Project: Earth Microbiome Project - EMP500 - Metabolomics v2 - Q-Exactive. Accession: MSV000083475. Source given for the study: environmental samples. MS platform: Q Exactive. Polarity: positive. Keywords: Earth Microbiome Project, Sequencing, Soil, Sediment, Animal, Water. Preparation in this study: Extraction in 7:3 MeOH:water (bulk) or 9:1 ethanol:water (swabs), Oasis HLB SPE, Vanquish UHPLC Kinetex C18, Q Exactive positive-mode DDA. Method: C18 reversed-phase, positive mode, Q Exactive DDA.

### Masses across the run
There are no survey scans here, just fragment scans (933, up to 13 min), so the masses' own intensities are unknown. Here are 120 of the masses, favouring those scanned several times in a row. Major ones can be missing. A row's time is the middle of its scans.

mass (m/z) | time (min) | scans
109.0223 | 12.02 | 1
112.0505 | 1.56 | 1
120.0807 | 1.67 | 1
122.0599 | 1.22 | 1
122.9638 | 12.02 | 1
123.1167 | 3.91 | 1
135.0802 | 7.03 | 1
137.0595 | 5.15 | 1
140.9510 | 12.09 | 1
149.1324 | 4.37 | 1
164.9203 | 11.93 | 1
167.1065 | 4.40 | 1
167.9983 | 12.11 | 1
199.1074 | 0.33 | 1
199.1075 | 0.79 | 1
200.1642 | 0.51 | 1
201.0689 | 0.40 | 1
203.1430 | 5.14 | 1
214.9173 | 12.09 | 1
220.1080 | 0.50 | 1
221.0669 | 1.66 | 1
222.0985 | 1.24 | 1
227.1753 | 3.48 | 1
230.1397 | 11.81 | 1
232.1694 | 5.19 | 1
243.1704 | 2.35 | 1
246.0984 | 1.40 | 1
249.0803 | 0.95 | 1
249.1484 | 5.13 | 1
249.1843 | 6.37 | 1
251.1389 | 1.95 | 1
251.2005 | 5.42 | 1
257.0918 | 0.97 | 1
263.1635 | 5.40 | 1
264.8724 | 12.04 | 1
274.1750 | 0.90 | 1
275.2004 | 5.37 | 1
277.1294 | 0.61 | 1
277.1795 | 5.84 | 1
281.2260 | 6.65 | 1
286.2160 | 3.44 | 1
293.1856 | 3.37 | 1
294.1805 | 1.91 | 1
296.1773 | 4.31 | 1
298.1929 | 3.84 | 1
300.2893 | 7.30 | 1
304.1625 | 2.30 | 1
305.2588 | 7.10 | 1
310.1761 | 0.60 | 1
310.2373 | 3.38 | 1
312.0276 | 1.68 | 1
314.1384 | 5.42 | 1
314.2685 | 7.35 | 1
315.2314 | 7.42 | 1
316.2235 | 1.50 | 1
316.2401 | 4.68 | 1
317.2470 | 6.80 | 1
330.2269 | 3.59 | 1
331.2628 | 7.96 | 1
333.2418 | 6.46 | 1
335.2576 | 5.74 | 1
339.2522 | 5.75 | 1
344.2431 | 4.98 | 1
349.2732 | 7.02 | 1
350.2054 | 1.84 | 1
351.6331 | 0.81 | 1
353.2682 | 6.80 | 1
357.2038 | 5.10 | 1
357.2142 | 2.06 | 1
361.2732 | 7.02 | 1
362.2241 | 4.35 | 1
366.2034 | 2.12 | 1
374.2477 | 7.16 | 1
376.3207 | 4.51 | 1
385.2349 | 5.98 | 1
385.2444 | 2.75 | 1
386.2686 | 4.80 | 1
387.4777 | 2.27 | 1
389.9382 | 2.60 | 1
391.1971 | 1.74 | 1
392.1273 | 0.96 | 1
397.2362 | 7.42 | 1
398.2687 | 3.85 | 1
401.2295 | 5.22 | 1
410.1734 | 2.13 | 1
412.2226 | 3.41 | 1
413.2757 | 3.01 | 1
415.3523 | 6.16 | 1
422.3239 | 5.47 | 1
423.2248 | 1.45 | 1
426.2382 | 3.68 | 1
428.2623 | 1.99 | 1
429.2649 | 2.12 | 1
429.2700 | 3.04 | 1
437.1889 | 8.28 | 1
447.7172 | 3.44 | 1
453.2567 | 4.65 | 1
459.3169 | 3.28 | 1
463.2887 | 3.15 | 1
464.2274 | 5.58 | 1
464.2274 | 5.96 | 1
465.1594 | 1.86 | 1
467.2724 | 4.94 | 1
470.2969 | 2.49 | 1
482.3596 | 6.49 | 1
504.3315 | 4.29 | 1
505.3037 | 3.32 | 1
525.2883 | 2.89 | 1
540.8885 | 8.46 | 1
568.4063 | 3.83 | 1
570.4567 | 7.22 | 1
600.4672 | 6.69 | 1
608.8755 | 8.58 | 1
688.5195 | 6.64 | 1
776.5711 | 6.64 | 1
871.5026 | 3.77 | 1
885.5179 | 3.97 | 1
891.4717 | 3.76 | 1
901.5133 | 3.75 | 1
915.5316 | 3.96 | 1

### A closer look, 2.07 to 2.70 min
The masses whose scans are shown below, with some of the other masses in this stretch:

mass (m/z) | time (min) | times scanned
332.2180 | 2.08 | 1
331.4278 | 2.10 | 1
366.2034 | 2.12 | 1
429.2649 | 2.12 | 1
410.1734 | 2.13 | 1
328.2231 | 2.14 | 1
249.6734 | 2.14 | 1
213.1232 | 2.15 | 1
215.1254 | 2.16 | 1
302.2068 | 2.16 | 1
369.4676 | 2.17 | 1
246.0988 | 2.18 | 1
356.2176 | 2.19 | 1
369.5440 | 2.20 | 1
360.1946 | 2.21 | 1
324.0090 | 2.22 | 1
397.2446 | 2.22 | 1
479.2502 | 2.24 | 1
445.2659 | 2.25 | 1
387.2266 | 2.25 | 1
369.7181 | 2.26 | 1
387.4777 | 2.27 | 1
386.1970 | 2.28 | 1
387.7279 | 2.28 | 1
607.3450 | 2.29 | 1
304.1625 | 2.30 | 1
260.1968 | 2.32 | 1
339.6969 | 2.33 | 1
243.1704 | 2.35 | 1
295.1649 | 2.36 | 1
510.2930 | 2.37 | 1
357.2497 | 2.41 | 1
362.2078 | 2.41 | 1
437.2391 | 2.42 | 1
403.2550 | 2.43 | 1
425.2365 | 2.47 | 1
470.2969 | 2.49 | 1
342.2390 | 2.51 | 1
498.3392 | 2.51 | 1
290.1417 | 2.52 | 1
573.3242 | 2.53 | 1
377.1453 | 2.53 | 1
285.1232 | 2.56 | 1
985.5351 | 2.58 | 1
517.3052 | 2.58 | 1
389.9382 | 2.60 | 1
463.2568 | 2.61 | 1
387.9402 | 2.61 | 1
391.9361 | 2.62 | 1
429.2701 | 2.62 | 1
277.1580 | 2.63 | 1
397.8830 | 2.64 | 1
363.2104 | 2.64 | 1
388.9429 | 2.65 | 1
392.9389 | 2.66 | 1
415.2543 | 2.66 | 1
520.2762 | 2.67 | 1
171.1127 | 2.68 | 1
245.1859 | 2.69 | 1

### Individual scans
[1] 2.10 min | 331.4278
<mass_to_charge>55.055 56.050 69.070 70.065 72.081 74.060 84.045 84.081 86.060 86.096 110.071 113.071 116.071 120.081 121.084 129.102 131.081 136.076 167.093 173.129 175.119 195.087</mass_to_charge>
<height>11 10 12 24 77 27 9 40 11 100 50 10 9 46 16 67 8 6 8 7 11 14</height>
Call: By mass alone: 131.081 C5H11N2O2+, 129.102 C6H13N2O+, 120.081 C8H10N+, 116.071 C5H10NO2+, 113.071 C5H9N2O+, 110.071 C5H8N3+, 86.096 C5H12N+, 86.060 C4H8NO+, 84.081 C5H10N+, 84.045 C4H6NO+, 74.060 C3H8NO+, 72.081 C4H10N+, 70.065 C4H8N+, 69.070 C5H9+, 56.050 C3H6N+, 55.055 C4H7+. Possible markers: 120.081 (phenylalanine immonium), 110.071 (histidine immonium), 86.096 (leucine or isoleucine immonium).

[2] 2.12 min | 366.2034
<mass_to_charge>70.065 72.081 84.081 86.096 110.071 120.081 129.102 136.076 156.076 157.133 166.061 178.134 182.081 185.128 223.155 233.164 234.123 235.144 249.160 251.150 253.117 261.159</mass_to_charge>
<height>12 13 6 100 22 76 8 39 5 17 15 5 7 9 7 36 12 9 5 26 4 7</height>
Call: Tentatively Phe-Leu-Ser, CC(C)CC(NC(=O)C(N)Cc1ccccc1)C(=O)NC(CO)C(=O)O or a related isomer (C18H27N3O5, [M+H]+).
Ranked candidates for C18H27N3O5 [M+H]+: Phe-Ile-Ser, CCC(C)C(NC(=O)C(N)Cc1ccccc1)C(=O)NC(CO)C(=O)O 17%; Phe-Leu-Ser, CC(C)CC(NC(=O)C(N)Cc1ccccc1)C(=O)NC(CO)C(=O)O 17%; Leu-Phe-Ser, CC(C)CC(N)C(=O)NC(Cc1ccccc1)C(=O)NC(CO)C(=O)O 3%; something else 63%
Peak formulas, by exact mass: 70.065 C4H8N+; 72.081 C4H10N+; 84.081 C5H10N+; 86.096 C5H12N+; 110.071 C5H8N3+; 120.081 C8H10N+; 129.102 C6H13N2O+; 136.076 C8H10NO+; 156.076 C6H10N3O2+; 157.133 C8H17N2O+; 166.061 C7H8N3O2+; 178.134 C10H16N3+ (C8H12O5 lost); 182.081 C9H12NO3+ (C9H16N2O2 lost); 185.128 C9H17N2O2+ (C9H11NO3 lost); 233.164 C14H21N2O+ (C4H7NO4 lost); 234.123 C12H16N3O2+ (C6H12O3 lost); 235.144 C13H19N2O2+ (C5H9NO3 lost); 249.160 C14H21N2O2+ (C4H7NO3 lost); 253.117 C12H17N2O4+ (C6H11NO lost); 261.159 C15H21N2O2+ (C3H7NO3 lost)

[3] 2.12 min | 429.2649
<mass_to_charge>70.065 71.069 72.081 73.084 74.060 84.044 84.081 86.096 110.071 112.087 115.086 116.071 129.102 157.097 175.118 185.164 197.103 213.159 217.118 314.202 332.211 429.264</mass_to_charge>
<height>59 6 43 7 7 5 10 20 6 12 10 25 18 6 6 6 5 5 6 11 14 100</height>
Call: By mass alone: 157.097 C7H13N2O2+, 129.102 C6H13N2O+, 116.071 C5H10NO2+, 115.086 C5H11N2O+, 112.087 C5H10N3+, 110.071 C5H8N3+, 86.096 C5H12N+, 84.081 C5H10N+, 84.044 C4H6NO+, 74.060 C3H8NO+, 72.081 C4H10N+, 70.065 C4H8N+. Possible markers: 86.096 (leucine or isoleucine immonium), 84.081 (lysine or pipecolate immonium), 70.065 (proline immonium).

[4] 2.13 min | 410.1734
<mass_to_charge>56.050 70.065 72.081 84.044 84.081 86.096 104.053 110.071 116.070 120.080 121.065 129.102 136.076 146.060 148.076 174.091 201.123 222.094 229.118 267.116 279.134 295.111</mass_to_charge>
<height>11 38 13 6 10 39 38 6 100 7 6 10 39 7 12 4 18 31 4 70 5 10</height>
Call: By mass alone: 136.076 C8H10NO+, 129.102 C6H13N2O+, 121.065 C8H9O+, 120.080 C8H10N+, 116.070 C5H10NO2+, 110.071 C5H8N3+, 86.096 C5H12N+, 84.081 C5H10N+, 84.044 C4H6NO+, 72.081 C4H10N+, 70.065 C4H8N+, 56.050 C3H6N+. Possible markers: 136.076 (tyrosine immonium), 86.096 (leucine or isoleucine immonium), 70.065 (proline immonium). Ranked ion formulas (unconfirmed): C19H28N3O5S+ 0.19.

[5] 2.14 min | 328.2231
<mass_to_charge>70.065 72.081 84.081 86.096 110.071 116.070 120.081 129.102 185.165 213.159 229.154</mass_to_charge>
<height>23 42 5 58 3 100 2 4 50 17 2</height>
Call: Likely formula C16H29N3O4 ([M+H]+, ion C16H30N3O4+).
Ranked candidates for C16H29N3O4 [M+H]+: Ile-Val-Pro, CCC(C)C(N)C(=O)NC(C(=O)N1CCCC1C(=O)O)C(C)C 10%; Val-Ile-Pro, CCC(C)C(NC(=O)C(N)C(C)C)C(=O)N1CCCC1C(=O)O 8%; Leu-Val-Pro, CC(C)CC(N)C(=O)NC(C(=O)N1CCCC1C(=O)O)C(C)C 6%; Val-Leu-Pro, CC(C)CC(NC(=O)C(N)C(C)C)C(=O)N1CCCC1C(=O)O 4%; something else 72%
Peak formulas, by exact mass: 70.065 C4H8N+; 72.081 C4H10N+; 84.081 C5H10N+; 86.096 C5H12N+; 116.070 C5H10NO2+; 185.165 C10H21N2O+ (C6H9NO3 lost); 213.159 C11H21N2O2+ (C5H9NO2 lost)

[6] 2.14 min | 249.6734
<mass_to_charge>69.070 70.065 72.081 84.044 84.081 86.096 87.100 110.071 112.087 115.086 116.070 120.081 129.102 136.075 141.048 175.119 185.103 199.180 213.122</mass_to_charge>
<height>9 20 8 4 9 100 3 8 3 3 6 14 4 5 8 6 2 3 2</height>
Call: Unknown.

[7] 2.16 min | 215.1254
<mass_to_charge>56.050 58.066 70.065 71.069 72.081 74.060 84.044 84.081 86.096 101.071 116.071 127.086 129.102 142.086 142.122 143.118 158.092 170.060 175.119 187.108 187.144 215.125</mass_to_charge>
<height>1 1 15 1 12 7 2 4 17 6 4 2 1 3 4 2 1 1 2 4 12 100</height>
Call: By mass alone: 158.092 C6H12N3O2+, 143.118 C7H15N2O+, 142.122 C8H16NO+, 142.086 C7H12NO2+, 86.096 C5H12N+, 84.081 C5H10N+, 72.081 C4H10N+, 70.065 C4H8N+, 58.066 C3H8N+, 56.050 C3H6N+. Possible markers: 86.096 (leucine or isoleucine immonium), 84.081 (lysine or pipecolate immonium), 70.065 (proline immonium).

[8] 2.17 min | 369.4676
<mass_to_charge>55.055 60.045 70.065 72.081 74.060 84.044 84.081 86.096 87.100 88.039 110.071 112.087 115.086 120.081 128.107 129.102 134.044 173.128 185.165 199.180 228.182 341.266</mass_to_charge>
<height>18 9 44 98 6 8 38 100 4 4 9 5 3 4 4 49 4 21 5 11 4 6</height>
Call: By mass alone: 129.102 C6H13N2O+, 110.071 C5H8N3+, 86.096 C5H12N+, 84.081 C5H10N+, 84.044 C4H6NO+, 74.060 C3H8NO+, 72.081 C4H10N+, 70.065 C4H8N+, 60.045 C2H6NO+, 55.055 C4H7+. Possible markers: 86.096 (leucine or isoleucine immonium), 84.081 (lysine or pipecolate immonium), 70.065 (proline immonium).

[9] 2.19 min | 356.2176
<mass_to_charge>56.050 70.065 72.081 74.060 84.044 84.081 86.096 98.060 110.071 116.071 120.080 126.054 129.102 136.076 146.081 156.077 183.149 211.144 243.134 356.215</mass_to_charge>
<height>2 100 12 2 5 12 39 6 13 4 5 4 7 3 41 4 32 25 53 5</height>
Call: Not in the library, but it fragments like diprotin A (CCC(C)C(N)C(=O)N1CCCC1C(=O)NC(C(=O)O)C(C)CC) offset by +13.9793 = +O -H2. So [M+H]+ of C17H29N3O5. Suggests CH2 oxidized to a carbonyl. The scaffold is a hypothesis.
Peak formulas, by exact mass: 70.065 C4H8N+; 72.081 C4H10N+; 84.044 C4H6NO+; 84.081 C5H10N+; 86.096 C5H12N+; 98.060 C5H8NO+; 116.071 C5H10NO2+; 126.054 C6H8NO2+; 129.102 C6H13N2O+; 146.081 C6H12NO3+; 183.149 C10H19N2O+ (C7H11NO4 lost); 211.144 C11H19N2O2+ (C6H11NO3 lost); 243.134 C11H19N2O4+ (C6H11NO lost); 356.215 C17H30N3O5+ precursor

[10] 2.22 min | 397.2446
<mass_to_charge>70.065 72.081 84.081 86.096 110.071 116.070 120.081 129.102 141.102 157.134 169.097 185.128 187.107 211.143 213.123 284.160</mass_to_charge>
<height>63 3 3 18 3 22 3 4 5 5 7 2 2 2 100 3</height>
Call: Likely formula C19H32N4O5 ([M+H]+, ion C19H33N4O5+).
Ranked candidates for C19H32N4O5 [M+H]+: CC(C)CC(NC(=O)C(C)N)C(=O)N1CCCC1C(=O)N1CCCC1C(=O)O (in silico) 9%; CCC(C)C(NC(=O)C(C)N)C(=O)N1CCCC1C(=O)N1CCCC1C(=O)O (in silico) 7%; CC(C)CC(N)C(=O)NC(C)C(=O)N1CCCC1C(=O)N1CCCC1C(=O)O (in silico) 3%; something else 81%
Peak formulas, by exact mass: 70.065 C4H8N+; 86.096 C5H12N+; 116.070 C5H10NO2+; 141.102 C7H13N2O+; 157.134 C8H17N2O+; 169.097 C8H13N2O2+; 213.123 C10H17N2O3+ (C9H16N2O2 lost)

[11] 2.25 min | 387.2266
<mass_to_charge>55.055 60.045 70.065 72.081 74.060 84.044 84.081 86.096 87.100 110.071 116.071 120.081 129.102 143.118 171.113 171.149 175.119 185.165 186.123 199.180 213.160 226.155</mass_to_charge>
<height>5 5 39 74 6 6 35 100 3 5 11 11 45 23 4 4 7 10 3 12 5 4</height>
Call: By mass alone: 143.118 C7H15N2O+, 129.102 C6H13N2O+, 120.081 C8H10N+, 116.071 C5H10NO2+, 86.096 C5H12N+, 84.081 C5H10N+, 84.044 C4H6NO+, 74.060 C3H8NO+, 72.081 C4H10N+, 70.065 C4H8N+, 55.055 C4H7+. Possible markers: 86.096 (leucine or isoleucine immonium), 84.081 (lysine or pipecolate immonium), 70.065 (proline immonium). Ranked ion formulas (unconfirmed): C22H31N2O4+ 0.28.

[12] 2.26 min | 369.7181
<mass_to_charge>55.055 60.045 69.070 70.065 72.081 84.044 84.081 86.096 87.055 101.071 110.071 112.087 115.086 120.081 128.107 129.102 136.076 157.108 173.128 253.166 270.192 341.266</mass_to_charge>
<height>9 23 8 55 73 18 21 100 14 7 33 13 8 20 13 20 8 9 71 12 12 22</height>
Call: By mass alone: 157.108 C6H13N4O+, 136.076 C8H10NO+, 129.102 C6H13N2O+, 128.107 C7H14NO+, 120.081 C8H10N+, 115.086 C5H11N2O+, 112.087 C5H10N3+, 110.071 C5H8N3+, 101.071 C4H9N2O+, 87.055 C3H7N2O+, 86.096 C5H12N+, 84.081 C5H10N+, 84.044 C4H6NO+, 72.081 C4H10N+, 70.065 C4H8N+, 69.070 C5H9+, 60.045 C2H6NO+, 55.055 C4H7+. Possible markers: 120.081 (phenylalanine immonium), 110.071 (histidine immonium), 86.096 (leucine or isoleucine immonium).

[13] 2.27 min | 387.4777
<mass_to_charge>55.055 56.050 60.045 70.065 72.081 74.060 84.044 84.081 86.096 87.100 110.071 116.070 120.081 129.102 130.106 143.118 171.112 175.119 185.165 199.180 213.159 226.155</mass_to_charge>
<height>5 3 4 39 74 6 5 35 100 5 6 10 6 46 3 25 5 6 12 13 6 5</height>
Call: By mass alone: 143.118 C7H15N2O+, 129.102 C6H13N2O+, 120.081 C8H10N+, 116.070 C5H10NO2+, 110.071 C5H8N3+, 86.096 C5H12N+, 84.081 C5H10N+, 84.044 C4H6NO+, 74.060 C3H8NO+, 72.081 C4H10N+, 70.065 C4H8N+, 55.055 C4H7+. Possible markers: 86.096 (leucine or isoleucine immonium), 84.081 (lysine or pipecolate immonium), 70.065 (proline immonium).

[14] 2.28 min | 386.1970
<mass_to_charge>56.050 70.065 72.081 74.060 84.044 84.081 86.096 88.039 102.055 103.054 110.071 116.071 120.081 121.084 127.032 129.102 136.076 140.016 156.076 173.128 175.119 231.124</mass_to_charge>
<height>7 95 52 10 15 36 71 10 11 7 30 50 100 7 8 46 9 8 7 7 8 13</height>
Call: By mass alone: 173.128 C8H17N2O2+, 156.076 C6H10N3O2+, 136.076 C8H10NO+, 129.102 C6H13N2O+, 120.081 C8H10N+, 116.071 C5H10NO2+, 110.071 C5H8N3+, 103.054 C8H7+, 102.055 C4H8NO2+, 88.039 C3H6NO2+, 86.096 C5H12N+, 84.081 C5H10N+, 84.044 C4H6NO+, 74.060 C3H8NO+, 72.081 C4H10N+, 70.065 C4H8N+, 56.050 C3H6N+. Possible markers: 120.081 (phenylalanine immonium), 110.071 (histidine immonium), 86.096 (leucine or isoleucine immonium).

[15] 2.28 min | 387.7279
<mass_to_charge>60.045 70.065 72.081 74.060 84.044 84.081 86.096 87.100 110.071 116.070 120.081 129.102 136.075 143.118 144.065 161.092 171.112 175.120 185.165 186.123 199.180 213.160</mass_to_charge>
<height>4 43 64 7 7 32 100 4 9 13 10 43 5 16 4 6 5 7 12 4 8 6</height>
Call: By mass alone: 161.092 C6H13N2O3+, 143.118 C7H15N2O+, 136.075 C8H10NO+, 129.102 C6H13N2O+, 120.081 C8H10N+, 116.070 C5H10NO2+, 110.071 C5H8N3+, 86.096 C5H12N+, 84.081 C5H10N+, 84.044 C4H6NO+, 74.060 C3H8NO+, 72.081 C4H10N+, 70.065 C4H8N+. Possible markers: 86.096 (leucine or isoleucine immonium), 84.081 (lysine or pipecolate immonium), 70.065 (proline immonium).

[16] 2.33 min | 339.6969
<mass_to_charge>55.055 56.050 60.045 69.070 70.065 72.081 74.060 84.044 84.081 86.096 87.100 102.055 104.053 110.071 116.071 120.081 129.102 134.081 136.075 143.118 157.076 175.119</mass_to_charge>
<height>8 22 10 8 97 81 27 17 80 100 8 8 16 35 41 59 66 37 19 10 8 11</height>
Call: By mass alone: 136.075 C8H10NO+, 134.081 C5H12NO3+, 129.102 C6H13N2O+, 120.081 C8H10N+, 116.071 C5H10NO2+, 110.071 C5H8N3+, 102.055 C4H8NO2+, 86.096 C5H12N+, 84.081 C5H10N+, 84.044 C4H6NO+, 74.060 C3H8NO+, 72.081 C4H10N+, 70.065 C4H8N+, 69.070 C5H9+, 60.045 C2H6NO+, 56.050 C3H6N+, 55.055 C4H7+. Possible markers: 136.075 (tyrosine immonium), 120.081 (phenylalanine immonium), 110.071 (histidine immonium).

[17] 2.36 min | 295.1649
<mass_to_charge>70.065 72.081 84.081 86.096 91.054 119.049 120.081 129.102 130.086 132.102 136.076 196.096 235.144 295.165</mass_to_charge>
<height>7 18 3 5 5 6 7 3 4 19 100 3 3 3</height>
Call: Likely formula C15H22N2O4 ([M+H]+, ion C15H23N2O4+).
Peak formulas, by exact mass: 70.065 C4H8N+; 72.081 C4H10N+; 86.096 C5H12N+; 91.054 C7H7+; 119.049 C8H7O+ (C7H16N2O3 lost); 120.081 C8H10N+ (C7H13NO4 lost); 132.102 C6H14NO2+ (C9H9NO2 lost); 136.076 C8H10NO+ (C7H13NO3 lost); 295.165 C15H23N2O4+ precursor

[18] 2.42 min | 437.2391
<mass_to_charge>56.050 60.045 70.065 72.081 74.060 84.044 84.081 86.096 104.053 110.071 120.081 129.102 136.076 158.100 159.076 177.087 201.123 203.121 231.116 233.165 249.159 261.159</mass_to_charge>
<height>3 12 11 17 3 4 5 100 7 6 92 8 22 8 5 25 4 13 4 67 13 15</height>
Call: Likely formula C21H32N4O6 ([M+H]+, ion C21H33N4O6+). Class: Polypeptides.
Ranked candidates for C21H32N4O6 [M+H]+: CC(C)CC(NC(=O)C(N)Cc1ccccc1)C(=O)NC(C)C(=O)NC(CO)C(=O)O (in silico) 13%; CCC(C)C(NC(=O)C(N)Cc1ccccc1)C(=O)NC(C)C(=O)NC(CO)C(=O)O (in silico) 4%; something else 83%
Peak formulas, by exact mass: 60.045 C2H6NO+; 70.065 C4H8N+; 72.081 C4H10N+; 84.081 C5H10N+; 86.096 C5H12N+; 110.071 C5H8N3+; 120.081 C8H10N+; 129.102 C6H13N2O+; 136.076 C8H10NO+; 159.076 C6H11N2O3+; 177.087 C6H13N2O4+; 201.123 C9H17N2O3+; 233.165 C14H21N2O+; 249.159 C14H21N2O2+ (C7H12N2O4 lost); 261.159 C15H21N2O2+ (C6H12N2O4 lost)

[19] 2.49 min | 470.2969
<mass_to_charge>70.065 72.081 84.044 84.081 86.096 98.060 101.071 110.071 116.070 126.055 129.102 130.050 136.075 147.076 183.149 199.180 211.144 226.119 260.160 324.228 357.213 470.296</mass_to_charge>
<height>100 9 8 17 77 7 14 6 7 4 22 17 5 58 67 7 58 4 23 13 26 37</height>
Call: Likely formula C22H39N5O6 ([M+H]+, ion C22H40N5O6+). Class: Polypeptides.
Peak formulas, by exact mass: 70.065 C4H8N+; 72.081 C4H10N+; 84.044 C4H6NO+; 84.081 C5H10N+; 86.096 C5H12N+; 98.060 C5H8NO+; 101.071 C4H9N2O+; 110.071 C5H8N3+; 116.070 C5H10NO2+; 129.102 C6H13N2O+; 130.050 C5H8NO3+; 136.075 C8H10NO+; 147.076 C5H11N2O3+; 183.149 C10H19N2O+; 199.180 C11H23N2O+; 211.144 C11H19N2O2+; 226.119 C10H16N3O3+; 260.160 C11H22N3O4+; 324.228 C17H30N3O3+ (C5H10N2O3 lost); 357.213 C16H29N4O5+ (C6H11NO lost); 470.296 C22H40N5O6+ precursor

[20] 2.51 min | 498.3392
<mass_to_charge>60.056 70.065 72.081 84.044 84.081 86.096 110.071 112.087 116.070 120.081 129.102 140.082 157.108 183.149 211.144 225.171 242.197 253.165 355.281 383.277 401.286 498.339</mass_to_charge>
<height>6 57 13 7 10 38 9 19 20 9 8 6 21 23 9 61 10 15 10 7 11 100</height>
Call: Likely formula C23H43N7O5 ([M+H]+, ion C23H44N7O5+). Class: Polypeptides.
Peak formulas, by exact mass: 70.065 C4H8N+; 72.081 C4H10N+; 84.044 C4H6NO+; 84.081 C5H10N+; 86.096 C5H12N+; 110.071 C5H8N3+; 112.087 C5H10N3+; 116.070 C5H10NO2+; 120.081 C8H10N+; 129.102 C6H13N2O+; 140.082 C6H10N3O+; 157.108 C6H13N4O+; 183.149 C10H19N2O+; 211.144 C11H19N2O2+; 225.171 C11H21N4O+; 242.197 C11H24N5O+; 253.165 C12H21N4O2+; 355.281 C17H35N6O2+ (C6H9NO3 lost); 401.286 C18H37N6O4+ (C5H7NO lost); 498.339 C23H44N7O5+ precursor

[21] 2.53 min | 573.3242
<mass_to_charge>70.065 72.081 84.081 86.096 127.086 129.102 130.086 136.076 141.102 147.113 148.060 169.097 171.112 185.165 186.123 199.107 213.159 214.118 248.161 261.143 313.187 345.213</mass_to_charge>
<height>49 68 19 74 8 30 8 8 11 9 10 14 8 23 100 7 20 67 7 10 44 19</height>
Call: Tentative composition C25H45N6O9+.
Peak formulas, by exact mass: 70.065 C4H8N+; 72.081 C4H10N+; 84.081 C5H10N+; 86.096 C5H12N+; 127.086 C6H11N2O+; 129.102 C6H13N2O+; 130.086 C6H12NO2+; 136.076 C8H10NO+; 141.102 C7H13N2O+; 147.113 C6H15N2O2+; 148.060 C5H10NO4+; 169.097 C8H13N2O2+; 171.112 C8H15N2O2+; 185.165 C10H21N2O+; 186.123 C8H16N3O2+; 199.107 C9H15N2O3+; 213.159 C11H21N2O2+; 214.118 C9H16N3O3+; 248.161 C10H22N3O4+; 313.187 C14H25N4O4+; 345.213 C15H29N4O5+

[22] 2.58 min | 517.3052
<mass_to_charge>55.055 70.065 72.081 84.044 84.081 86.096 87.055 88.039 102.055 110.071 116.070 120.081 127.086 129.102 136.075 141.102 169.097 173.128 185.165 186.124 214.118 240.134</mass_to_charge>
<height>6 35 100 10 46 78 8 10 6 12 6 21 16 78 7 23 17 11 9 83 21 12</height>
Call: By mass alone: 173.128 C8H17N2O2+, 169.097 C8H13N2O2+, 141.102 C7H13N2O+, 136.075 C8H10NO+, 129.102 C6H13N2O+, 127.086 C6H11N2O+, 120.081 C8H10N+, 116.070 C5H10NO2+, 110.071 C5H8N3+, 102.055 C4H8NO2+, 88.039 C3H6NO2+, 87.055 C3H7N2O+, 86.096 C5H12N+, 84.081 C5H10N+, 84.044 C4H6NO+, 72.081 C4H10N+, 70.065 C4H8N+, 55.055 C4H7+. Possible markers: 120.081 (phenylalanine immonium), 86.096 (leucine or isoleucine immonium), 84.081 (lysine or pipecolate immonium).

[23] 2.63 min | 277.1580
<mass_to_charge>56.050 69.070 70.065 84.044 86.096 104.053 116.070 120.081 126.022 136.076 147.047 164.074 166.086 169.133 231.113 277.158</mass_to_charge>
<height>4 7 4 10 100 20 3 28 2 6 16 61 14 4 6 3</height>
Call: Level 3: related to the [M+H]+ ion of Leu-met, CSCCC(NC(=O)C(N)CC(C)C)C(=O)O, with +CH2 (+14.0157 Da). Likely C12H24N2O3S, observed as [M+H]+. Probably one more CH2 (methylated form or homolog); the site is not known. Treat the relationship as a lead only.
Peak formulas, by exact mass: 56.050 C3H6N+; 69.070 C5H9+; 70.065 C4H8N+; 84.044 C4H6NO+ (C8H19NO2S lost); 86.096 C5H12N+ (C7H13NO3S lost); 104.053 C4H10NS+ (C8H15NO3 lost); 116.070 C5H10NO2+ (C7H15NOS lost); 120.081 C8H10N+; 136.076 C8H10NO+; 147.047 C6H11O2S+ (C6H14N2O lost); 164.074 C6H14NO2S+ (C6H11NO lost); 169.133 C9H17N2O+ (C3H8O2S lost); 277.158 C12H25N2O3S+ precursor

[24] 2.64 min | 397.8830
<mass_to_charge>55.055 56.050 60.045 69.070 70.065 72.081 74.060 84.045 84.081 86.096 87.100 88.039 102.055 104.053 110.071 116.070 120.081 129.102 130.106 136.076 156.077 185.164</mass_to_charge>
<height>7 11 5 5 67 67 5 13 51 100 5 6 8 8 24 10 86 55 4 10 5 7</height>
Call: By mass alone: 156.077 C6H10N3O2+, 136.076 C8H10NO+, 129.102 C6H13N2O+, 120.081 C8H10N+, 116.070 C5H10NO2+, 110.071 C5H8N3+, 102.055 C4H8NO2+, 88.039 C3H6NO2+, 86.096 C5H12N+, 84.081 C5H10N+, 84.045 C4H6NO+, 74.060 C3H8NO+, 72.081 C4H10N+, 70.065 C4H8N+, 69.070 C5H9+, 60.045 C2H6NO+, 56.050 C3H6N+, 55.055 C4H7+. Possible markers: 120.081 (phenylalanine immonium), 110.071 (histidine immonium), 86.096 (leucine or isoleucine immonium).

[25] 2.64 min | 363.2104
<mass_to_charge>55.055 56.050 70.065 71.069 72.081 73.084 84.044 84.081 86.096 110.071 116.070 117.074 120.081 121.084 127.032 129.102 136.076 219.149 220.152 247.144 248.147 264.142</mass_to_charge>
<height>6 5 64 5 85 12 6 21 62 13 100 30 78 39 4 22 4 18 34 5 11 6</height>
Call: Tentative composition C19H28N3O4+. The selected precursor is its M+1 isotope peak.

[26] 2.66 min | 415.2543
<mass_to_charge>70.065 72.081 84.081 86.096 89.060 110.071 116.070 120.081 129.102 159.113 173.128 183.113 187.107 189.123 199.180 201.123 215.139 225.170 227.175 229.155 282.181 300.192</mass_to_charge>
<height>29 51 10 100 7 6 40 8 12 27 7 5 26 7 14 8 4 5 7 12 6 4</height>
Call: Likely formula C19H34N4O6 ([M+H]+, ion C19H35N4O6+).
Peak formulas, by exact mass: 70.065 C4H8N+; 72.081 C4H10N+; 84.081 C5H10N+; 86.096 C5H12N+; 89.060 C4H9O2+; 110.071 C5H8N3+; 116.070 C5H10NO2+; 120.081 C8H10N+; 129.102 C6H13N2O+; 159.113 C7H15N2O2+; 173.128 C8H17N2O2+; 183.113 C9H15N2O2+; 187.107 C8H15N2O3+; 189.123 C8H17N2O3+; 199.180 C11H23N2O+; 201.123 C9H17N2O3+; 215.139 C10H19N2O3+; 225.170 C11H21N4O+ (C8H14O5 lost); 227.175 C12H23N2O2+ (C7H12N2O4 lost); 229.155 C11H21N2O3+ (C8H14N2O3 lost); 282.181 C14H24N3O3+ (C5H11NO3 lost); 300.192 C14H26N3O4+ (C5H9NO2 lost)

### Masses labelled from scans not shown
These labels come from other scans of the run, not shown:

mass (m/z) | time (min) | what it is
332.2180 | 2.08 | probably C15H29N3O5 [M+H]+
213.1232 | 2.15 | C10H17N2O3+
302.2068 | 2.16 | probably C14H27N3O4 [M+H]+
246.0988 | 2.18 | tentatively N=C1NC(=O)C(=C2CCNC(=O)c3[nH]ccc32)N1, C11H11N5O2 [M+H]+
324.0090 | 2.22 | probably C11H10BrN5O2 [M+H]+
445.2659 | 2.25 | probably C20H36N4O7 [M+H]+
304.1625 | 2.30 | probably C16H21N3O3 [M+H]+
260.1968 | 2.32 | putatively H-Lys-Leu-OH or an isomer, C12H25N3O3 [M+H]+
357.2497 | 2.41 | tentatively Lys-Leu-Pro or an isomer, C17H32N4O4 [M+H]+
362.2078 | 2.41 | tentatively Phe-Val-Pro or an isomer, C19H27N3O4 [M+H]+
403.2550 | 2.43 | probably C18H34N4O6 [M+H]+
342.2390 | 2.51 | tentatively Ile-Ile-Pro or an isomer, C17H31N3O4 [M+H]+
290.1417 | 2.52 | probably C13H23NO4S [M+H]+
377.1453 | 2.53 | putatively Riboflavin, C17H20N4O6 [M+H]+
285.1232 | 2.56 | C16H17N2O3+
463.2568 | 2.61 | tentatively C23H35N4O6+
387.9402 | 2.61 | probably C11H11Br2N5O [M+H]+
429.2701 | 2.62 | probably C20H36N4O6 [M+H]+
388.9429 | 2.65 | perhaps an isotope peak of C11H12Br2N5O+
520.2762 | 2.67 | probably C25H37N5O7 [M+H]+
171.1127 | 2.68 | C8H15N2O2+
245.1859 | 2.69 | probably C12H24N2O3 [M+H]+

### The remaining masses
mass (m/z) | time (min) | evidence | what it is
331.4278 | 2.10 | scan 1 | unknown
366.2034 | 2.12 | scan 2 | tentatively Phe-Leu-Ser or an isomer, C18H27N3O5 [M+H]+
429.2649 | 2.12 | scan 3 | unknown
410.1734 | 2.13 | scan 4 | unknown
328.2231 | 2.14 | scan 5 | probably C16H29N3O4 [M+H]+
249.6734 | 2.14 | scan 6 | unknown
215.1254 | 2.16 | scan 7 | unknown
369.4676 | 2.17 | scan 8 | unknown
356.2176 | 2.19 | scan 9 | probably C17H29N3O5 [M+H]+
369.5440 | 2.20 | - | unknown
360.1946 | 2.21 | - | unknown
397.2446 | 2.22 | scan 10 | probably C19H32N4O5 [M+H]+
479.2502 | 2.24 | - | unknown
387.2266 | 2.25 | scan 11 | unknown
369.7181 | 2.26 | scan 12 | unknown
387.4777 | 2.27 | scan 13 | unknown
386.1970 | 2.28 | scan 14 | unknown
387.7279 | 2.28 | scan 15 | unknown
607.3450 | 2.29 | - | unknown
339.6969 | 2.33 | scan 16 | unknown
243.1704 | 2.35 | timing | probably [M+H-NH3]+ of the molecule that gives 260.1968 (putatively H-Lys-Leu-OH or an isomer)
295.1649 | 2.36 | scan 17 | probably C15H22N2O4 [M+H]+
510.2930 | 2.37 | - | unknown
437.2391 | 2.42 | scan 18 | probably C21H32N4O6 [M+H]+
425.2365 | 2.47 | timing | probably [M+Na]+ of the molecule that gives 403.2550 (C18H34N4O6)
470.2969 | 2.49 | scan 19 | probably C22H39N5O6 [M+H]+
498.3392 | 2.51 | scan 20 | probably C23H43N7O5 [M+H]+
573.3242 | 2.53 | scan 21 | tentatively C25H45N6O9+
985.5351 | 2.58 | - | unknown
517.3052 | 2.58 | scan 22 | unknown
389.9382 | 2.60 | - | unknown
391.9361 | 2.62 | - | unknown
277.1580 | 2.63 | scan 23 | probably C12H24N2O3S [M+H]+
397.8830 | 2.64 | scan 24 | unknown
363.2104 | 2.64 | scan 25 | perhaps an isotope peak of C19H28N3O4+
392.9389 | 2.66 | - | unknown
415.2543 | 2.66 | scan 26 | probably C19H34N4O6 [M+H]+

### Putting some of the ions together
- At 2.32 min, 2 masses probably come from one molecule, putatively H-Lys-Leu-OH or an isomer (C12H25N3O3): 260.1968 [M+H]+ and 243.1704 [M+H-NH3]+.
- At 2.43 min, 2 masses probably come from one molecule, C18H34N4O6: 403.2550 [M+H]+ and 425.2365 [M+Na]+.